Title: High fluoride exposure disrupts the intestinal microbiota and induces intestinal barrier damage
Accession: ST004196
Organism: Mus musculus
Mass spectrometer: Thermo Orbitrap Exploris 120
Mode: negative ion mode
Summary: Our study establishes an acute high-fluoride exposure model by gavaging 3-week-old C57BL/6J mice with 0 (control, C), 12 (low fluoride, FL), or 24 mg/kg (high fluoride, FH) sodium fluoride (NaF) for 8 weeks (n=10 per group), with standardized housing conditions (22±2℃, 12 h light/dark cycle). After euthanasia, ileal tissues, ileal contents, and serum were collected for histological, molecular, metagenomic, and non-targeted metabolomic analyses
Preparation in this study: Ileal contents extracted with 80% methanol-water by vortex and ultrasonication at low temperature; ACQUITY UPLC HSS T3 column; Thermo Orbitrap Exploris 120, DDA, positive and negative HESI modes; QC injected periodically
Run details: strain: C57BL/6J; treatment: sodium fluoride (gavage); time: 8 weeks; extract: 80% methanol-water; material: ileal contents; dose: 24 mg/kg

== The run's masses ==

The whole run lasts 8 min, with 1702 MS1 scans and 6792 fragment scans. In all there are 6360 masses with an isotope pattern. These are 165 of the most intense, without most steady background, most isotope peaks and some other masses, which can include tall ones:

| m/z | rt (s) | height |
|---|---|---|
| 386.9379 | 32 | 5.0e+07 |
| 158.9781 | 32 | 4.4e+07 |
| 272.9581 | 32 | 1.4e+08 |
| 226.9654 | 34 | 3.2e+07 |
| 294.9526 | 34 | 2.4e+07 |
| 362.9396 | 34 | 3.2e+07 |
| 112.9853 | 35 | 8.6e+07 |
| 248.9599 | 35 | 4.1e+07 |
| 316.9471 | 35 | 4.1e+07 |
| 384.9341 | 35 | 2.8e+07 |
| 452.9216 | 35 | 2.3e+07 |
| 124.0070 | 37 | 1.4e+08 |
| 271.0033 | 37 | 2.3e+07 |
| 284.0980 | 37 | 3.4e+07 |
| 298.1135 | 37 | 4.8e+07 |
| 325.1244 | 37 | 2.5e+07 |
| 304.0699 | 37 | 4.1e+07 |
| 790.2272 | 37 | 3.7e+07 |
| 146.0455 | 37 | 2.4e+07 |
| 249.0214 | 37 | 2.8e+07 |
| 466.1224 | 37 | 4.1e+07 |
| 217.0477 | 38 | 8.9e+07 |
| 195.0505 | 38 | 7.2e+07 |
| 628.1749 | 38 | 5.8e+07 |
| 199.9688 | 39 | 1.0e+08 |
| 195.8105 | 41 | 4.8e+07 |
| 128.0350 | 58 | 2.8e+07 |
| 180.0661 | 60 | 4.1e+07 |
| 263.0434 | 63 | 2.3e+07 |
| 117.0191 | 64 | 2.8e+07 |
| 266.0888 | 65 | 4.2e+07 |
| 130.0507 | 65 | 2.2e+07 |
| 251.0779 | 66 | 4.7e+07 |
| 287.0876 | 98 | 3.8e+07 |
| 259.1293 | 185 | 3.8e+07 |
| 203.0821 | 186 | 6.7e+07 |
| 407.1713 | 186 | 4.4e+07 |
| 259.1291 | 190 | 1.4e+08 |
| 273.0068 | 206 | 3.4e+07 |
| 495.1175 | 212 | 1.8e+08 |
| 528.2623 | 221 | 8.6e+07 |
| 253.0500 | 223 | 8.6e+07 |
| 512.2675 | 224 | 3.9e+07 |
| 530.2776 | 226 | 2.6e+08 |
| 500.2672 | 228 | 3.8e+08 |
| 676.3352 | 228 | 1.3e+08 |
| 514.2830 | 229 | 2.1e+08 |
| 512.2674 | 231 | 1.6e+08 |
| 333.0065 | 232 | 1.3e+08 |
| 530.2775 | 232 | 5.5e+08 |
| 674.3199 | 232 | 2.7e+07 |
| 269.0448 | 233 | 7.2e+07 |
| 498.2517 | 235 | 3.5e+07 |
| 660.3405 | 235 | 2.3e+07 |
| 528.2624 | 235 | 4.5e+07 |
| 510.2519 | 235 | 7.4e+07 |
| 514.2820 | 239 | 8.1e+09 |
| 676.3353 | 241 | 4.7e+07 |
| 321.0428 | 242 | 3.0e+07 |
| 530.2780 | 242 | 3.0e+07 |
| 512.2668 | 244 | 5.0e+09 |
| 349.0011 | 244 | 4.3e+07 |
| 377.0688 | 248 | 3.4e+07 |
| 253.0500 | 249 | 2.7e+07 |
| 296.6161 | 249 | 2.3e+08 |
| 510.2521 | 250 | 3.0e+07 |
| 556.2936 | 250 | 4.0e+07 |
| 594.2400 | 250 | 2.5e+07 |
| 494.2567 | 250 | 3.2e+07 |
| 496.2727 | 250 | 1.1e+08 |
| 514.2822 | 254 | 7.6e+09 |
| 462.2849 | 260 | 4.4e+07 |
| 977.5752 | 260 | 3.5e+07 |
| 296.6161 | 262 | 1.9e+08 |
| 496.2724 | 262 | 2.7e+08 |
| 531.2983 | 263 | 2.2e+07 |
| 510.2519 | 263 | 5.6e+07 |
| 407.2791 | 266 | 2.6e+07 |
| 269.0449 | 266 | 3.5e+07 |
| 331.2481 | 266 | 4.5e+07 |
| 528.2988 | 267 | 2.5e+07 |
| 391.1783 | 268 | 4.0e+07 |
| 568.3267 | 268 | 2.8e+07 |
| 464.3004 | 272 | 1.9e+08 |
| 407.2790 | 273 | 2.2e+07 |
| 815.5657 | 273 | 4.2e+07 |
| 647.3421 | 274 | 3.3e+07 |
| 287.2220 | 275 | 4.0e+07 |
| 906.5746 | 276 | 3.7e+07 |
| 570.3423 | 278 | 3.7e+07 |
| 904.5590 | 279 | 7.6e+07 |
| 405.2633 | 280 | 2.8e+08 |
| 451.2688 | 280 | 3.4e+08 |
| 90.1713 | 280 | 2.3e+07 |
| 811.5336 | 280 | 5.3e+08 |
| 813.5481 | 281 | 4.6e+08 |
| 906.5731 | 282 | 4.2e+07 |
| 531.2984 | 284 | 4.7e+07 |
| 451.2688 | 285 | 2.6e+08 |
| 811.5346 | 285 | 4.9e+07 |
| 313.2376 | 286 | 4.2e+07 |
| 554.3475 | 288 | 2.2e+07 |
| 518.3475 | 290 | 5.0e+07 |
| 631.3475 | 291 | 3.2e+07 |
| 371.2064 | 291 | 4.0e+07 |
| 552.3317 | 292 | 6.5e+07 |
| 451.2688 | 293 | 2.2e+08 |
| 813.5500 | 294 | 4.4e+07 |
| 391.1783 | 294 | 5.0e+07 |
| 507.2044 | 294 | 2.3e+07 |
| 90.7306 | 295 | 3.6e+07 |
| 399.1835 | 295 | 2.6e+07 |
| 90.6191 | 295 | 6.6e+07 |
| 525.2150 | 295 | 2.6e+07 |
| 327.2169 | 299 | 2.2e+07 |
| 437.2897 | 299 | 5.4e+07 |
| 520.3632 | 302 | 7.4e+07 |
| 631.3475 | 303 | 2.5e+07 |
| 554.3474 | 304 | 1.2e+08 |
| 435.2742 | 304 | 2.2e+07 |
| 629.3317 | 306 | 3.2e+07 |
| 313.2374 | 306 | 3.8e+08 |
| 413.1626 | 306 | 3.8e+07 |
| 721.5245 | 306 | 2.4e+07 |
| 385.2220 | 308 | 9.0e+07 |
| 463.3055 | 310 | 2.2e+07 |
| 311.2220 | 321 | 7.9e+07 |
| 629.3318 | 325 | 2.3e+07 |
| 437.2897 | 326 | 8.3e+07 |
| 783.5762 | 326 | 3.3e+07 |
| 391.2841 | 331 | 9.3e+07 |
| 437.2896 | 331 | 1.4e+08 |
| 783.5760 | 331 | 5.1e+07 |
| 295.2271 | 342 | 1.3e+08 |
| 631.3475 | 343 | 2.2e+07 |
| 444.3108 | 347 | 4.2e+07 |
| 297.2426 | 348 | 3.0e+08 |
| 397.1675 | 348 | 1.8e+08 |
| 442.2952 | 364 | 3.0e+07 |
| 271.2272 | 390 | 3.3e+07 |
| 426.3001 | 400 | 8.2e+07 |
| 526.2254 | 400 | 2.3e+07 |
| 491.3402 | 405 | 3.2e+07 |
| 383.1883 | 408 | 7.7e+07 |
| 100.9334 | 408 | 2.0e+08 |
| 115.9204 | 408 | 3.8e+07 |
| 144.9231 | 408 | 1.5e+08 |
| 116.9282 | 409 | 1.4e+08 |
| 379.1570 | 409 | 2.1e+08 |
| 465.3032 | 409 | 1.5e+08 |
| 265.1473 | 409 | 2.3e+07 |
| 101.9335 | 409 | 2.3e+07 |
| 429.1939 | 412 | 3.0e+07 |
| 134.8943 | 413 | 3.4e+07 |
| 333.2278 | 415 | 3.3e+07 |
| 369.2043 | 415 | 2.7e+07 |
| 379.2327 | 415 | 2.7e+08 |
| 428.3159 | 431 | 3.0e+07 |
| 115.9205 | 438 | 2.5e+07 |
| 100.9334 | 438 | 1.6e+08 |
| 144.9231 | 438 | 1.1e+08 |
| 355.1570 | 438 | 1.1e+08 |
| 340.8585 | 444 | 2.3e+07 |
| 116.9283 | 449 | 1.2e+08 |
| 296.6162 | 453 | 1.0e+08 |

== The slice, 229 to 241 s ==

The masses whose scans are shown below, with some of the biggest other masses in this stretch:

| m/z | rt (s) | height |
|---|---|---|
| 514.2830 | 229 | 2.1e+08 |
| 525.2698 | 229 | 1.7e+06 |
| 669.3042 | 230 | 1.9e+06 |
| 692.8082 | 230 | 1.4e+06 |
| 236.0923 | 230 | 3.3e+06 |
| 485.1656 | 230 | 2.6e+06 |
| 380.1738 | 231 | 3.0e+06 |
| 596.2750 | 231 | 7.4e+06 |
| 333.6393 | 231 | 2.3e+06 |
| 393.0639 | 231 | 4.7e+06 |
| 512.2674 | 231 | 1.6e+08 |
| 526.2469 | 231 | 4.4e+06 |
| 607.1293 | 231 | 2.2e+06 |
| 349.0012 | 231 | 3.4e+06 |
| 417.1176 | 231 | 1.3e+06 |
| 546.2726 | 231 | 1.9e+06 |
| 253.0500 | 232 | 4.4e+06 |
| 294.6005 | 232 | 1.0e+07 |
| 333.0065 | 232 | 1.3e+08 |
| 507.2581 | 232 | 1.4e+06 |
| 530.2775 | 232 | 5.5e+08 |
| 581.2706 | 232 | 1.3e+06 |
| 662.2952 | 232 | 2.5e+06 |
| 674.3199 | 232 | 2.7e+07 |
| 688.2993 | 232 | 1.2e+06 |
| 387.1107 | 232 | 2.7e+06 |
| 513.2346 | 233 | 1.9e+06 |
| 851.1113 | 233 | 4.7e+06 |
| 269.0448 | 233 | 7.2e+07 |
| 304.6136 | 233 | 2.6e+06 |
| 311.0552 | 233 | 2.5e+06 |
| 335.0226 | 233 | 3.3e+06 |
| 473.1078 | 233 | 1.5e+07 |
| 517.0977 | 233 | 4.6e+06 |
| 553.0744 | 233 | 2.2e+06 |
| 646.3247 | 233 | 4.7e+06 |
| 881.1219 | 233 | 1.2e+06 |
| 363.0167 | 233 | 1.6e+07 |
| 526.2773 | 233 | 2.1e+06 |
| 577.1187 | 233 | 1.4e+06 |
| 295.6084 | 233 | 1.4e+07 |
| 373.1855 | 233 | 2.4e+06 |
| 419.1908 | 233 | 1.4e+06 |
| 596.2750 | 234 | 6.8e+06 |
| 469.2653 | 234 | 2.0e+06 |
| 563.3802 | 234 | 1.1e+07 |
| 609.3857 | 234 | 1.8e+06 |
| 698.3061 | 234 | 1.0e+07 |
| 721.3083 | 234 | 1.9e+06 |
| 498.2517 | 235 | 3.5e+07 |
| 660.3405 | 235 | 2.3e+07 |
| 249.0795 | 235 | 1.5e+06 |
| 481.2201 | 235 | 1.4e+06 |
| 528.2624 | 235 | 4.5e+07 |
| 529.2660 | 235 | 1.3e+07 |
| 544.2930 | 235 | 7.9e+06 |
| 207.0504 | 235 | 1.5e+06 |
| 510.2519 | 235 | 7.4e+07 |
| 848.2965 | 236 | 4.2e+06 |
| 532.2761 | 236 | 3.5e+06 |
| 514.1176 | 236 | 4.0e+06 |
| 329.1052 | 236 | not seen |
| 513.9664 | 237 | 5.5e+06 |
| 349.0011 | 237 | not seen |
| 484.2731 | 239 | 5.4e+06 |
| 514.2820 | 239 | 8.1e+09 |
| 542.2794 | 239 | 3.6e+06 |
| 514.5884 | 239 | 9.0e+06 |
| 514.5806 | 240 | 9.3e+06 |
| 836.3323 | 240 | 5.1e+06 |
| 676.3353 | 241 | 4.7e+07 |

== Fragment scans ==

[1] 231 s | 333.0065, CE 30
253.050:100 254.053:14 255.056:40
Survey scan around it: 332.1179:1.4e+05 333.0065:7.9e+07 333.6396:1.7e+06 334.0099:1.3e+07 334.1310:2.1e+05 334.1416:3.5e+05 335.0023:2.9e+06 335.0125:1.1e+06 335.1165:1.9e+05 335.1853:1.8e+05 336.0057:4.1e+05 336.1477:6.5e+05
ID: C15H9O7S-; most likely C15H10O7S as [M-H]-. No structure assigned.
Assigned peaks:
253.050 = C15H9O4- (loss of SO3)
Ranked candidates for C15H10O7S [M-H]-:
Daidzein 4'-sulfate, O=c1c(-c2ccc(OS(=O)(=O)O)cc2)coc2cc(O)ccc12, p=0.05
(8-hydroxy-4-oxo-2-phenylchromen-7-yl) hydrogen sulfate, O=c1cc(-c2ccccc2)oc2c(O)c(OS(=O)(=O)O)ccc12, p=0.05
O=c1cc(-c2ccc(OS(=O)(=O)O)c(O)c2)oc2ccccc12 (in silico), p=0.03
something else, p=0.87

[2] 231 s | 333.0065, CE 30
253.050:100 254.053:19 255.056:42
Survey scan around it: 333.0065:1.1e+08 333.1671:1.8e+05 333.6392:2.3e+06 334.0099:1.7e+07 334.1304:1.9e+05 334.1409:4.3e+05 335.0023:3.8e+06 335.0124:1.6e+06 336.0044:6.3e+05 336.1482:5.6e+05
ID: C15H9O7S-; most likely C15H10O7S as [M-H]-. No structure assigned.
Assigned peaks:
253.050 = C15H9O4- (loss of SO3)
Ranked candidates for C15H10O7S [M-H]-:
Daidzein 4'-sulfate, O=c1c(-c2ccc(OS(=O)(=O)O)cc2)coc2cc(O)ccc12, p=0.05
(8-hydroxy-4-oxo-2-phenylchromen-7-yl) hydrogen sulfate, O=c1cc(-c2ccccc2)oc2c(O)c(OS(=O)(=O)O)ccc12, p=0.05
O=c1cc(-c2ccc(OS(=O)(=O)O)c(O)c2)oc2ccccc12 (in silico), p=0.03
something else, p=0.87

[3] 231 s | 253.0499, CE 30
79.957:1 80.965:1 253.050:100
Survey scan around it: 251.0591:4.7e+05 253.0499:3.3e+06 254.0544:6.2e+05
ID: Comes out with scan 1, which has this ion among its fragments, so it may be a piece broken off in the ion source. Without that clue: Best ion formula, uncertain: C15H9O4-. This scan alone may not settle the call.

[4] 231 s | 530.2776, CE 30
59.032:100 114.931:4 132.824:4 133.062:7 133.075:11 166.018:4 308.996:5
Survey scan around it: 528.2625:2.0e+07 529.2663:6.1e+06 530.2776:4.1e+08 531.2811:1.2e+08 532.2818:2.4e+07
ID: Best ion formula, uncertain: C26H44NO8S-. This scan alone may not settle the call. Some main peaks are unassigned, so the spectrum may be mixed.

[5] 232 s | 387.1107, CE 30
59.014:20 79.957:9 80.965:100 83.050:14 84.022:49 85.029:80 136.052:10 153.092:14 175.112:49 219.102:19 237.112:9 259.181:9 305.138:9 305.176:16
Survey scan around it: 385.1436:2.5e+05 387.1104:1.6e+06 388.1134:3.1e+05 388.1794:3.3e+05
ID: Candidate ion formulas, none certain: C17H23O8S- 0.82. If C17H23O8S-: fragment formulas: 305.138 C17H21O5-, 237.112 C13H17O4-, 219.102 C13H15O3-, 175.112 C12H15O-, 153.092 C9H13O2-, 85.029 C4H5O2-, 83.050 C5H7O-, 80.965 HO3S-, 59.014 C2H3O2-. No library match.

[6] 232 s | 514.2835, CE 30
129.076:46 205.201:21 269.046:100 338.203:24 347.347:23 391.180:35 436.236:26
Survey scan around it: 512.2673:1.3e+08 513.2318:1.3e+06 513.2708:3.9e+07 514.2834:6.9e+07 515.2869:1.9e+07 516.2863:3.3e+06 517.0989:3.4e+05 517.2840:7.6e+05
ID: Best ion formula, uncertain: C26H44NO7S-. This scan alone may not settle the call.

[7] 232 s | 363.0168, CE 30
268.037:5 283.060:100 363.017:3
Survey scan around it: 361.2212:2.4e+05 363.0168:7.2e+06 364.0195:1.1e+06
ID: C16H11O8S-; most likely C16H12O8S as [M-H]-. No structure assigned.
Assigned peaks:
283.060 = C16H11O5- (loss of SO3)
363.017 = C16H11O8S- precursor

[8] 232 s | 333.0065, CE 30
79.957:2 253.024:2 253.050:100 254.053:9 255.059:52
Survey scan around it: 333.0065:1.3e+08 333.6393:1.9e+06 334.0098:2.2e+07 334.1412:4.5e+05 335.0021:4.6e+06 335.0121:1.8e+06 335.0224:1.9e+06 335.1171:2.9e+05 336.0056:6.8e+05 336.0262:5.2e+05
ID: C15H9O7S-; most likely C15H10O7S as [M-H]-. No structure assigned.
Assigned peaks:
253.050 = C15H9O4- (loss of SO3)
Ranked candidates for C15H10O7S [M-H]-:
Daidzein 4'-sulfate, O=c1c(-c2ccc(OS(=O)(=O)O)cc2)coc2cc(O)ccc12, p=0.05
(8-hydroxy-4-oxo-2-phenylchromen-7-yl) hydrogen sulfate, O=c1cc(-c2ccccc2)oc2c(O)c(OS(=O)(=O)O)ccc12, p=0.05
O=c1cc(-c2ccc(OS(=O)(=O)O)c(O)c2)oc2ccccc12 (in silico), p=0.03
something else, p=0.87

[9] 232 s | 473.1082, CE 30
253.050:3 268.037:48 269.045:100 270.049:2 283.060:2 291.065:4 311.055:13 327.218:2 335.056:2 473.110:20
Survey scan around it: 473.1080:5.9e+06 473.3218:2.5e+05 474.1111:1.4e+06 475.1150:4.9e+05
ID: Ion formula C23H21O11-; adduct and structure open.
Assigned peaks:
268.037 = C15H8O5-•
269.045 = C15H9O5-
291.065 = C18H11O4-
311.055 = C17H11O6-
473.110 = C23H21O11- precursor

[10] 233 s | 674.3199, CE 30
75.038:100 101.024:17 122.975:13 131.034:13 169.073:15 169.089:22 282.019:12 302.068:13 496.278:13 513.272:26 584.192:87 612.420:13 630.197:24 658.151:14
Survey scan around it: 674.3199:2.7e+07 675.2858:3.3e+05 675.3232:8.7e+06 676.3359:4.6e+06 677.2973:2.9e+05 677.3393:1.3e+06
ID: By mass alone: 169.073 C6H9N4O2-, 101.024 C4H5O3-. No formula scored well. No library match.

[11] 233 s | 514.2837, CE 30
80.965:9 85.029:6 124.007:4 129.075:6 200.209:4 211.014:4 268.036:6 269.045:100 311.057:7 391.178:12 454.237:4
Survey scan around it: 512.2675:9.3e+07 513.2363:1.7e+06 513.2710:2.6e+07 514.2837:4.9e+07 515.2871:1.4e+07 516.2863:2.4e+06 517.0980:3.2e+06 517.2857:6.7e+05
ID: Best ion formula, uncertain: C26H44NO7S-.

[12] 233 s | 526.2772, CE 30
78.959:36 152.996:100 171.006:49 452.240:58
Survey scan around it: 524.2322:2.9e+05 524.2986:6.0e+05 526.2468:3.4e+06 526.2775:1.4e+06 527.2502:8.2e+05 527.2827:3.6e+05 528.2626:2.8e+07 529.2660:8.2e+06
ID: Ion formula C23H45NO10P-; adduct and structure open. Likely class: Glycerophospholipids.
Assigned peaks:
78.959 = O3P-
152.996 = C3H6O5P-
171.006 = C3H8O6P-
452.240 = C20H39NO8P- (loss of C3H6O2)

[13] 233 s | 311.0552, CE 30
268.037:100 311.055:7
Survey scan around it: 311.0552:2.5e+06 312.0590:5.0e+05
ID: Appears at about the same time as scan 9, whose fragments include this mass, so it may be a piece formed before the scan. Going by this scan only: C17H11O6-; most likely C17H12O6 as [M-H]-. No structure assigned.
Assigned peaks:
268.037 = C15H8O5-•
311.055 = C17H11O6- precursor

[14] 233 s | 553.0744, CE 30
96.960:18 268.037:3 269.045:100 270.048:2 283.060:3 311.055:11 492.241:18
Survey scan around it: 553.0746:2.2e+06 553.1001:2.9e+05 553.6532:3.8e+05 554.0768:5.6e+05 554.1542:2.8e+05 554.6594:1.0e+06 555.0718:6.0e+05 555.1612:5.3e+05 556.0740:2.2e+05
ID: Tentatively Malonylgenistin, O=C(O)CC(=O)OCC1OC(Oc2cc(O)c3c(=O)c(-c4ccc(O)cc4)coc3c2)C(O)C(O)C1O or a related isomer (C24H22O13, [M+Cl]-). Likely class: Isoflavonoids.
Assigned peaks:
269.045 = C15H9O5-
311.055 = C17H11O6-
Ranked candidates for C24H22O13 [M+Cl]-:
Malonylgenistin, O=C(O)CC(=O)OCC1OC(Oc2cc(O)c3c(=O)c(-c4ccc(O)cc4)coc3c2)C(O)C(O)C1O, p=0.25
O=C(O)CC(=O)OCC1OC(Oc2ccc(-c3coc4cc(O)cc(O)c4c3=O)cc2)C(O)C(O)C1O, p=0.03
something else, p=0.72

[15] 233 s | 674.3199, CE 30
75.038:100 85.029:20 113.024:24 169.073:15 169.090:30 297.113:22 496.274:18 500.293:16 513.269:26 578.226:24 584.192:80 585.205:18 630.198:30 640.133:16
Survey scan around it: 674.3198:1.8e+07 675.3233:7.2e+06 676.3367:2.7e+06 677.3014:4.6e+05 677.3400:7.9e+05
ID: By mass alone: 169.073 C6H9N4O2-, 113.024 C5H5O3-, 85.029 C4H5O2-. No formula scored well. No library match.

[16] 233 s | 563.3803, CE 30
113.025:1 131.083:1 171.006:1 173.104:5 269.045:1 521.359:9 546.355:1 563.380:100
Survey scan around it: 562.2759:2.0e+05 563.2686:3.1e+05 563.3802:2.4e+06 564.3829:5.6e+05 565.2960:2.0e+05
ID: Likely Arg-CA, CC(CCC(=O)NC(CCCNC(=N)N)C(=O)O)C1CCC2C3C(O)CC4CC(O)CCC4(C)C3CC(O)C12C or a close isomer (C30H52N4O6, [M-H]-). Likely class: Steroids and steroid derivatives.
Assigned peaks:
113.025 = C5H5O3-
131.083 = C5H11N2O2-
173.104 = C6H13N4O2-
269.045 = C15H9O5-
521.359 = C29H49N2O6- (loss of CH2N2)
563.380 = C30H51N4O6- precursor

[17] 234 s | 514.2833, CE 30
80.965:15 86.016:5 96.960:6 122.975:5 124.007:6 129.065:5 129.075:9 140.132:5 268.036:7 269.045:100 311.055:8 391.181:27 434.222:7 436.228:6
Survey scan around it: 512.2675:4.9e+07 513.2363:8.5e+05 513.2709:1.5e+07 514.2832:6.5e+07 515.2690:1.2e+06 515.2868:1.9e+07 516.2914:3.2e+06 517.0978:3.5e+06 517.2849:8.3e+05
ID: Best ion formula, uncertain: C26H44NO7S-.

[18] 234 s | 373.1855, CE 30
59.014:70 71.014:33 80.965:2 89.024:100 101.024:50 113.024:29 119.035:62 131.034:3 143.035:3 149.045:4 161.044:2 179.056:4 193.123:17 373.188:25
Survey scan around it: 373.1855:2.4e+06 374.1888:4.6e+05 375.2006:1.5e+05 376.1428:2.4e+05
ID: C18H30O8, seen as [M-H]-. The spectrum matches 2-[2-[(Z)-pent-2-enyl]-3-[3,4,5-trihydroxy-6-(hydroxymethyl)oxan-2-yl]oxycyclopentyl]acetic acid, CCC=CCC1C(CC(=O)O)CCC1OC1OC(CO)C(O)C(O)C1O (MSI level 2). A positional isomer or stereoisomer could give the same spectrum. Compound class: Lipids and lipid-like molecules / Fatty Acyls.
Assigned peaks:
59.014 = C2H3O2-
71.014 = C3H3O2-
89.024 = C3H5O3-
101.024 = C4H5O3-
113.024 = C5H5O3-
119.035 = C4H7O4-
193.123 = C12H17O2-
373.188 = C18H29O8- precursor

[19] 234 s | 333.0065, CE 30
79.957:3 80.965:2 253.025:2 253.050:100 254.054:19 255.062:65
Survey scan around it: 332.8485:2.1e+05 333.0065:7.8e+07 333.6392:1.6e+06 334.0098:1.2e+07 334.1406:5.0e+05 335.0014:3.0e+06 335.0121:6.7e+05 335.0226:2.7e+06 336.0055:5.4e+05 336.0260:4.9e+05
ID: C15H9O7S-; most likely C15H10O7S as [M-H]-. No structure assigned.
Assigned peaks:
253.050 = C15H9O4- (loss of SO3)
Ranked candidates for C15H10O7S [M-H]-:
Daidzein 4'-sulfate, O=c1c(-c2ccc(OS(=O)(=O)O)cc2)coc2cc(O)ccc12, p=0.05
(8-hydroxy-4-oxo-2-phenylchromen-7-yl) hydrogen sulfate, O=c1cc(-c2ccccc2)oc2c(O)c(OS(=O)(=O)O)ccc12, p=0.05
O=c1cc(-c2ccc(OS(=O)(=O)O)c(O)c2)oc2ccccc12 (in silico), p=0.03
something else, p=0.87

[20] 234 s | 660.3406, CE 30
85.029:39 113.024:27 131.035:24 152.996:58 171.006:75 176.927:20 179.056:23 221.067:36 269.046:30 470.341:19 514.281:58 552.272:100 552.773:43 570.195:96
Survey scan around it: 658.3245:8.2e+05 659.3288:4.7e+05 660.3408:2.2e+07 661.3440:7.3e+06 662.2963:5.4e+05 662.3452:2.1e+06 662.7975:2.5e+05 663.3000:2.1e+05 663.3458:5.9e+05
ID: By mass alone: 131.035 C5H7O4-, 113.024 C5H5O3-, 85.029 C4H5O2-. No formula scored well. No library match.

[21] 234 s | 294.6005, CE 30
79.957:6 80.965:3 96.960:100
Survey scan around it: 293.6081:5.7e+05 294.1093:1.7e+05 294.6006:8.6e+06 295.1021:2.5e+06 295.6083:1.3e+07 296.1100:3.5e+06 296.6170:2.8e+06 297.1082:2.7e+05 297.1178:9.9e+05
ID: Likely multiply charged ion. This ion alone may not settle the call.

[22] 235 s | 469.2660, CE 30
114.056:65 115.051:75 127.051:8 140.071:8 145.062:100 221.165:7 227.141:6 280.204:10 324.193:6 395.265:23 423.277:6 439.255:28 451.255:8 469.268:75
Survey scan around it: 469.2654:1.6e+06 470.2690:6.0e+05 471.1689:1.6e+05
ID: C22H37N4O7-; most likely C22H38N4O7 as [M-H]-. No structure assigned.
Assigned peaks:
114.056 = C5H8NO2-
115.051 = C4H7N2O2-
127.051 = C5H7N2O2-
140.071 = C7H10NO2-
145.062 = C5H9N2O3-
221.165 = C13H21N2O-
227.141 = C11H19N2O3-
395.265 = C20H35N4O4- (loss of C2H2O3)
439.255 = C21H35N4O6- (loss of CH2O)
451.255 = C22H35N4O6- (loss of H2O)
469.268 = C22H37N4O7- precursor

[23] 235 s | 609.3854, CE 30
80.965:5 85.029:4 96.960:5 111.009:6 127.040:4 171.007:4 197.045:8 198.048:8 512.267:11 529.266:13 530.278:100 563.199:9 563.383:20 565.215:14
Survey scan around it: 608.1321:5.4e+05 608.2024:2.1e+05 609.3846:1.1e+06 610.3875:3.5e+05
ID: Comes out with scan 16, and together they fit one molecule, C30H52N4O6, as [M-H]- there and [M+HCOO]- here. That would make the ion C31H53N4O8-.

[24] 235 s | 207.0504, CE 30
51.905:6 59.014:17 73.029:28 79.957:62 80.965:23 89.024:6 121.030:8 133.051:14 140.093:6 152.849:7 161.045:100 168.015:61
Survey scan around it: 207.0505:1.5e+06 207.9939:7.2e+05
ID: Ion formula C7H11O7-; adduct and structure open.
Assigned peaks:
59.014 = C2H3O2-
73.029 = C3H5O2-
89.024 = C3H5O3-
133.051 = C5H9O4- (loss of C2H2O3)
161.045 = C6H9O5- (loss of CH2O2)

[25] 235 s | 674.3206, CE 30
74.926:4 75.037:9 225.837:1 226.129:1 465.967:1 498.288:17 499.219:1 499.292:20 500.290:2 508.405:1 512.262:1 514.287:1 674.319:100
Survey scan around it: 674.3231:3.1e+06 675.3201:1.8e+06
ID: Best ion formula, uncertain: C32H52NO12S-.
Assigned peaks:
498.288 = C26H44NO6S-
499.292 = C29H41NO6-•
674.319 = C32H52NO12S- precursor
Ranked candidates for C32H53NO12S [M-H]-:
CC(CCC(=O)NCCS(=O)(=O)O)C1CCC2C3CCC4CC(OC5OC(C(=O)O)C(O)C(O)C5O)CCC4(C)C3CC(O)C12C, p=0.24
CC(CCC(=O)NCCS(=O)(=O)O)C1CCC2C3CC(O)C4CC(OC5OC(C(=O)O)C(O)C(O)C5O)CCC4(C)C3CCC12C, p=0.08
something else, p=0.68

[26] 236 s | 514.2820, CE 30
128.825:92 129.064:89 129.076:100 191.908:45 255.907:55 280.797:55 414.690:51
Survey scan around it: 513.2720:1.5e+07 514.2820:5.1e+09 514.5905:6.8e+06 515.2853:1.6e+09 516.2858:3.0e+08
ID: Best ion formula, uncertain: C26H44NO7S-. This scan alone may not settle the call. Some main peaks are unassigned, so the spectrum may be mixed.

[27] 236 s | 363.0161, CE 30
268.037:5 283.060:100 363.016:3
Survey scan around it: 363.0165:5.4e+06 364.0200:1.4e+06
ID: C16H11O8S-; most likely C16H12O8S as [M-H]-. No structure assigned.
Assigned peaks:
283.060 = C16H11O5- (loss of SO3)
363.016 = C16H11O8S- precursor

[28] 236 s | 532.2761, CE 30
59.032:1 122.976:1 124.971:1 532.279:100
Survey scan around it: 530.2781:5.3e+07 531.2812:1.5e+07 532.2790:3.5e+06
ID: Best ion formula, uncertain: C26H44NO8S-. The selected precursor is its M+2 isotope peak.

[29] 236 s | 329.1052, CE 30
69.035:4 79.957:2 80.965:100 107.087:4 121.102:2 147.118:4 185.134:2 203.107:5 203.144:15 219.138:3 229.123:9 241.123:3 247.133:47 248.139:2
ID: Candidate ion formulas, none certain: C15H21O6S- 0.62. Top candidate: [M-H]- of C15H22O6S. If C15H21O6S-: fragments: 247.133 C15H19O3-, 229.123 C15H17O2-, 203.144 C14H19O-, 203.107 C13H15O2-, 147.118 C11H15-, 107.087 C8H11-, 80.965 HO3S-, 69.035 C4H5O-. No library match.

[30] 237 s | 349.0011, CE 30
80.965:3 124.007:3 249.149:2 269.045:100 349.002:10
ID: C15H9O8S-; most likely C15H10O8S as [M-H]-. No structure assigned.
Assigned peaks:
269.045 = C15H9O5- (loss of SO3)
349.002 = C15H9O8S- precursor

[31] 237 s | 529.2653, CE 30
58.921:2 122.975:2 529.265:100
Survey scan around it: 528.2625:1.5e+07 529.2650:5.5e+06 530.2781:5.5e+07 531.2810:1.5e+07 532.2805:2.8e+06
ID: Best ion formula, uncertain: C26H41O11-. This ion alone may not settle the call.

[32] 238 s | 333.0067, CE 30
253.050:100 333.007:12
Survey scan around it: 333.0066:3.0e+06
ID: C15H9O7S-; most likely C15H10O7S as [M-H]-. No structure assigned.
Assigned peaks:
253.050 = C15H9O4- (loss of SO3)
333.007 = C15H9O7S- precursor
Ranked candidates for C15H10O7S [M-H]-:
Daidzein 4'-sulfate, O=c1c(-c2ccc(OS(=O)(=O)O)cc2)coc2cc(O)ccc12, p=0.10
[3-(4-hydroxyphenyl)-4-oxochromen-7-yl] hydrogen sulfate, O=c1c(-c2ccc(O)cc2)coc2cc(OS(=O)(=O)O)ccc12, p=0.03
something else, p=0.87

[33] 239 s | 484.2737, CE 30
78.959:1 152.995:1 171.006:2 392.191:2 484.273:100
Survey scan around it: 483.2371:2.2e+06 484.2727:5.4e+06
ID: Best ion formula, uncertain: C25H42NO6S-. This ion alone may not settle the call.

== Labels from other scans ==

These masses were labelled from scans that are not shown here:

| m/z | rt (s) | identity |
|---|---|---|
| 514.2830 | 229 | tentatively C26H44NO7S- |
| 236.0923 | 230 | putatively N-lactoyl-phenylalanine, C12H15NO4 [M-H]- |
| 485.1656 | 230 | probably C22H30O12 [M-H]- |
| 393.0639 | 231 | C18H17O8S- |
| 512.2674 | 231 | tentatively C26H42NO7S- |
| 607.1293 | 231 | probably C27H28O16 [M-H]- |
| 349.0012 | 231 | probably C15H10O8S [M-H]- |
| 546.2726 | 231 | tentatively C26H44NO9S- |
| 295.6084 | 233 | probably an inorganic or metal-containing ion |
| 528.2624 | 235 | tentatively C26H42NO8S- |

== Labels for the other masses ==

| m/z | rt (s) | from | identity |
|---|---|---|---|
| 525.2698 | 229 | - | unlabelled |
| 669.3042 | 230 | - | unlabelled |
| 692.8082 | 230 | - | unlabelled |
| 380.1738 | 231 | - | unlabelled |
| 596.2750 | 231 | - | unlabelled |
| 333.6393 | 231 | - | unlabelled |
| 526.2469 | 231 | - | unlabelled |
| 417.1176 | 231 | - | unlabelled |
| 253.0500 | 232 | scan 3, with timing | C15H9O4-, probably an in-source fragment of the molecule that gives 333.0065 (C15H10O7S) |
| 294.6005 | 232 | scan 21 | probably a multiply charged ion |
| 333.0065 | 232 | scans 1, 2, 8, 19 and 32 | probably C15H10O7S [M-H]- |
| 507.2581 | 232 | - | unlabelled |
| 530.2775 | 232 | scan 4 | tentatively C26H44NO8S- (the spectrum may be mixed) |
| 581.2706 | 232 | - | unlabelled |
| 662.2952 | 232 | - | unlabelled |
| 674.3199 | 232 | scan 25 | tentatively C32H52NO12S- |
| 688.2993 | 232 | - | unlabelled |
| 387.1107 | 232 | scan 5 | unlabelled |
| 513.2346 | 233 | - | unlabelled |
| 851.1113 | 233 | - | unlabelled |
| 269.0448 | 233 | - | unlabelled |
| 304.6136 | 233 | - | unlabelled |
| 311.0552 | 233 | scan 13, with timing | C17H11O6-, probably an in-source fragment of the molecule that gives 553.0744 (tentatively Malonylgenistin or an isomer) |
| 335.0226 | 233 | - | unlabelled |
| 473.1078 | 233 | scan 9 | C23H21O11- |
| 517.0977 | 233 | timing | probably [M-H]- of the molecule that gives 553.0744 (tentatively Malonylgenistin or an isomer) |
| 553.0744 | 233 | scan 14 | tentatively Malonylgenistin or an isomer, C24H22O13 [M+Cl]- |
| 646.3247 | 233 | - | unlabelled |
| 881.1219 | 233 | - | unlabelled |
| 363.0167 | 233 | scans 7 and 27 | probably C16H12O8S [M-H]- |
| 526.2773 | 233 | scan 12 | C23H45NO10P- |
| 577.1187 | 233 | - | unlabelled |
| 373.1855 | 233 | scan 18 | putatively 2-[2-[(Z)-pent-2-enyl]-3-[3,4,5-trihydroxy-6-(hydroxymethyl)oxan-2-yl]oxycyclopentyl]acetic acid or an isomer, C18H30O8 [M-H]- |
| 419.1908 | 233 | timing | probably [M+HCOO]- of the molecule that gives 373.1855 (C18H30O8) |
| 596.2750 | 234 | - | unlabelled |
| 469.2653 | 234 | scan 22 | probably C22H38N4O7 [M-H]- |
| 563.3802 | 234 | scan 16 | likely Arg-CA or an isomer, C30H52N4O6 [M-H]- |
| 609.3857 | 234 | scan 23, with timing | probably [M+HCOO]- of the molecule that gives 563.3802 (likely Arg-CA or an isomer) |
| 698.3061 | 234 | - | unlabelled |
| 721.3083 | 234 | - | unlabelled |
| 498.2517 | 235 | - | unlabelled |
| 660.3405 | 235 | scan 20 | unlabelled |
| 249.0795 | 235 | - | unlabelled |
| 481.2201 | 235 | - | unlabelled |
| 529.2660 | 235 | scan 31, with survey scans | probably an isotope peak of 528.2624, and not the ion that its scan alone suggests |
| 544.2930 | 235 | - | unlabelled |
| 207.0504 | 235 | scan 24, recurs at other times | C7H11O7- (perhaps background, or a peak's tail) |
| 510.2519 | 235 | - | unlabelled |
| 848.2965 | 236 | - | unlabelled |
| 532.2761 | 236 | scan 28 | perhaps an isotope peak of C26H44NO8S- |
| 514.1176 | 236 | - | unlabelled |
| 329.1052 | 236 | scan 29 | unlabelled |
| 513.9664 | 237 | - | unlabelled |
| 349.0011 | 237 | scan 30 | probably C15H10O8S [M-H]- (not in the survey scan, so doubtful) |
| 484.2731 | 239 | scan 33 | tentatively C25H42NO6S- |
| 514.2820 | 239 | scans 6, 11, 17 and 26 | tentatively C26H44NO7S- |
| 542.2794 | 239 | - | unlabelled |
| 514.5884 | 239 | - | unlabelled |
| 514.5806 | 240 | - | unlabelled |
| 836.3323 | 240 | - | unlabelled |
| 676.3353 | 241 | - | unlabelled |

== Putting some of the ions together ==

- At 232 s, 2 masses probably come from one molecule, C15H10O7S: 333.0065 [M-H]- and 253.0500 fragment.
- At 233 s, 3 masses probably come from one molecule, tentatively Malonylgenistin or an isomer (C24H22O13): 553.0744 [M+Cl]-, 517.0977 [M-H]- and 311.0552 fragment.
- At 233 s, 2 masses probably come from one molecule, putatively 2-[2-[(Z)-pent-2-enyl]-3-[3,4,5-trihydroxy-6-(hydroxymethyl)oxan-2-yl]oxycyclopentyl]acetic acid or an isomer (C18H30O8): 373.1855 [M-H]- and 419.1908 [M+HCOO]-.
- At 234 s, 2 masses probably come from one molecule, likely Arg-CA or an isomer (C30H52N4O6): 563.3802 [M-H]- and 609.3857 [M+HCOO]-.